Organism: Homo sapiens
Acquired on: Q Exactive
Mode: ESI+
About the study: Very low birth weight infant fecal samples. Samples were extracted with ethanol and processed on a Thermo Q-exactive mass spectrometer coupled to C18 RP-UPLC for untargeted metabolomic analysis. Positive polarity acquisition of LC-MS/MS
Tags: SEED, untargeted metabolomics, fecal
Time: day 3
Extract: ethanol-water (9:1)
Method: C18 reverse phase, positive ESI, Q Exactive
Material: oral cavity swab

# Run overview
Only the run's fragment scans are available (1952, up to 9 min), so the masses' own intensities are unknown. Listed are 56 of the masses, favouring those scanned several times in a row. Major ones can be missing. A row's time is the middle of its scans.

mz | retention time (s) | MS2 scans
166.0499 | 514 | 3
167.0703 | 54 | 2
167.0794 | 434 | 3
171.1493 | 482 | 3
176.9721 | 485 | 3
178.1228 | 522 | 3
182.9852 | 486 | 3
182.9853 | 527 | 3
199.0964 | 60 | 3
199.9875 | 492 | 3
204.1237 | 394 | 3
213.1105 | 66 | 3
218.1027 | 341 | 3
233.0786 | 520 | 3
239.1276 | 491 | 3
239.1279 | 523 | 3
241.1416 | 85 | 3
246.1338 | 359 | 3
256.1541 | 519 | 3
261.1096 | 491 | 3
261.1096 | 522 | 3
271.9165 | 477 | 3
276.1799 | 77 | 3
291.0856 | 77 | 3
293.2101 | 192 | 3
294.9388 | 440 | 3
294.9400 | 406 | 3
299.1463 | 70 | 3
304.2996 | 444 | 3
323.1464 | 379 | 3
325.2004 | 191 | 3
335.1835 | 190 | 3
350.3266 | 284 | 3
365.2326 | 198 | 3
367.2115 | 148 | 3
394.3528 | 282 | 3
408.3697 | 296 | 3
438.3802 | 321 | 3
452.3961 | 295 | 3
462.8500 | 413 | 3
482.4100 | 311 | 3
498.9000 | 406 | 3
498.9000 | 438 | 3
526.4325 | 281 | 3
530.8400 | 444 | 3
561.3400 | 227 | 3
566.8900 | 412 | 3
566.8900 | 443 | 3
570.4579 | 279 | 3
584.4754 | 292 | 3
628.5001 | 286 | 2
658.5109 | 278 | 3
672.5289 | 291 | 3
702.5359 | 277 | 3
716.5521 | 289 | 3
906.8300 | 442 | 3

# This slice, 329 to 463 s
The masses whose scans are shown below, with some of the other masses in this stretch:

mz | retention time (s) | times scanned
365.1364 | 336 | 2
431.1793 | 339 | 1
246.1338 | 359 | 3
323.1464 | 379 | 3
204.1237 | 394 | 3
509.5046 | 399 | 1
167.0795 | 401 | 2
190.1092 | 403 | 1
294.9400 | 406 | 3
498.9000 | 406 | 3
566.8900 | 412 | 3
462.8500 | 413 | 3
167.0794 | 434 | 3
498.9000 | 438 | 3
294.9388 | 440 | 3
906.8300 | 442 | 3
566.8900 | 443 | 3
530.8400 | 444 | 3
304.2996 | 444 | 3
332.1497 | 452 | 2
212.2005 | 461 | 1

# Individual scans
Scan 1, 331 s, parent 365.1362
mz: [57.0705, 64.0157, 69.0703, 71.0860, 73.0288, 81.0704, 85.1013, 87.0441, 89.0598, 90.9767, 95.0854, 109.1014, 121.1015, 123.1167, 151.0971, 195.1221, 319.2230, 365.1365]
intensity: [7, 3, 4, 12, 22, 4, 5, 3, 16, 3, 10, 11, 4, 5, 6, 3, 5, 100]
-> Tentatively Di(propylene glycol) dibenzoate, CC(COCC(C)OC(=O)c1ccccc1)OC(=O)c1ccccc1 (C20H22O5, [M+Na]+). Confidence 0.56. Class: Benzene and substituted derivatives. This ion alone may not settle the call.

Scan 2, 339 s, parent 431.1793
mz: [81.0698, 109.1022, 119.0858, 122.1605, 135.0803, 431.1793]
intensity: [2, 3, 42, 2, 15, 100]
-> Tentative formulas, best first: C26H27N2O2S+ 0.15. By mass alone: 119.0858 C9H11+, 81.0698 C6H9+.

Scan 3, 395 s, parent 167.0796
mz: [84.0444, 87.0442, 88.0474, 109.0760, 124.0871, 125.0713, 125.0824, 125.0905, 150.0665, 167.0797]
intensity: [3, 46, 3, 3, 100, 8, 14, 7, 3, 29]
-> By mass alone: 125.0713 C6H9N2O+, 87.0442 C4H7O2+.

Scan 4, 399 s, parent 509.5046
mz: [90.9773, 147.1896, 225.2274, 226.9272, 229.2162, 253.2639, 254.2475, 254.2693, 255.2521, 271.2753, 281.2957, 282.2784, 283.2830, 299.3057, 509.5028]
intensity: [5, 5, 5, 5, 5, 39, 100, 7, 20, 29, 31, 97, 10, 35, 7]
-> C32H65N2O2+; most likely C32H64N2O2 as [M+H]+. No structure assigned. Confidence 0.93. Class: Fatty Acyls.
Structure candidates for C32H64N2O2 [M+H]+, most likely first:
  50% N-[2-(tetradecanoylamino)ethyl]hexadecanamide, CCCCCCCCCCCCCCCC(=O)NCCNC(=O)CCCCCCCCCCCCC
  50% none of these

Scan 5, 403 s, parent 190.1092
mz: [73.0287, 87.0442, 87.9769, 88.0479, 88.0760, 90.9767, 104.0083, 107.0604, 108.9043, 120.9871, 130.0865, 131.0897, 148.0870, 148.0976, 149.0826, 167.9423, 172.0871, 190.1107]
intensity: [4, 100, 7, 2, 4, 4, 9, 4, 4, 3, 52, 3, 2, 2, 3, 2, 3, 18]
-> Tentative composition C9H12N5+. This spectrum alone may not be enough to confirm it. Some main peaks are unassigned, so the spectrum may be mixed.

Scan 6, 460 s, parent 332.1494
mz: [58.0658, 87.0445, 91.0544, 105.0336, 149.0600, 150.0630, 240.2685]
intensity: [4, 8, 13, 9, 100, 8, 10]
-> C18H22NO5+; most likely C18H18O5 as [M+NH4]+. No structure assigned. Confidence 0.98.
Structure candidates for C18H18O5 [M+NH4]+, most likely first:
  32% Diethylene glycol dibenzoate, O=C(OCCOCCOC(=O)c1ccccc1)c1ccccc1
  4% 2-phenyl-2-[(2-phenyl-1,3-dioxolan-2-yl)oxy]-1,3-dioxolane, c1ccc(C2(OC3(c4ccccc4)OCCO3)OCCO2)cc1
  64% none of these

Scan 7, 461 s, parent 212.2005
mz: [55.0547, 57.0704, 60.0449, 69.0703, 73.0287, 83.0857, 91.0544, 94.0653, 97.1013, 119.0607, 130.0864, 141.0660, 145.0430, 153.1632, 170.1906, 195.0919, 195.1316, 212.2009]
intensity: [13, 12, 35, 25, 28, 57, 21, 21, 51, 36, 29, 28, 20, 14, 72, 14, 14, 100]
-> Ion formula C13H26NO+; adduct and structure open. Confidence 1.00.
Structure candidates for C13H25NO [M+H]+, most likely first:
  13% N-[(E)-undec-2-enyl]acetamide, CCCCCCCCC=CCNC(C)=O
  87% none of these

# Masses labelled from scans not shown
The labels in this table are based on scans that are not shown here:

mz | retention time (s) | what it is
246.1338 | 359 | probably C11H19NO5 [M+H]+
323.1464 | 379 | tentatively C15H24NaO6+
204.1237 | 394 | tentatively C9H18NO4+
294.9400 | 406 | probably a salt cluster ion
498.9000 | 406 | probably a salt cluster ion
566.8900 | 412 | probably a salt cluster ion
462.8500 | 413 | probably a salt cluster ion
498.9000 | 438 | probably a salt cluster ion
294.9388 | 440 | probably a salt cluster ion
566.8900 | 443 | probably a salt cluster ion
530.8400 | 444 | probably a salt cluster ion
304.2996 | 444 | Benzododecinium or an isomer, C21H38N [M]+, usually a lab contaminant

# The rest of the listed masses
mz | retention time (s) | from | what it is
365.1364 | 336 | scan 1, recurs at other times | tentatively Di(propylene glycol) dibenzoate, C20H22O5 [M+Na]+, usually a lab contaminant (perhaps background, or a peak's tail)
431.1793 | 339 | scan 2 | unassigned
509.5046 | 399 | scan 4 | probably C32H64N2O2 [M+H]+
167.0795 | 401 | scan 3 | unassigned
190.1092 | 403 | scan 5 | tentatively C9H12N5+ (the spectrum may be mixed)
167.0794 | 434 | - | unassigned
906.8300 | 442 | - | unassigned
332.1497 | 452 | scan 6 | probably C18H18O5 [M+NH4]+
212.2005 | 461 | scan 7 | C13H26NO+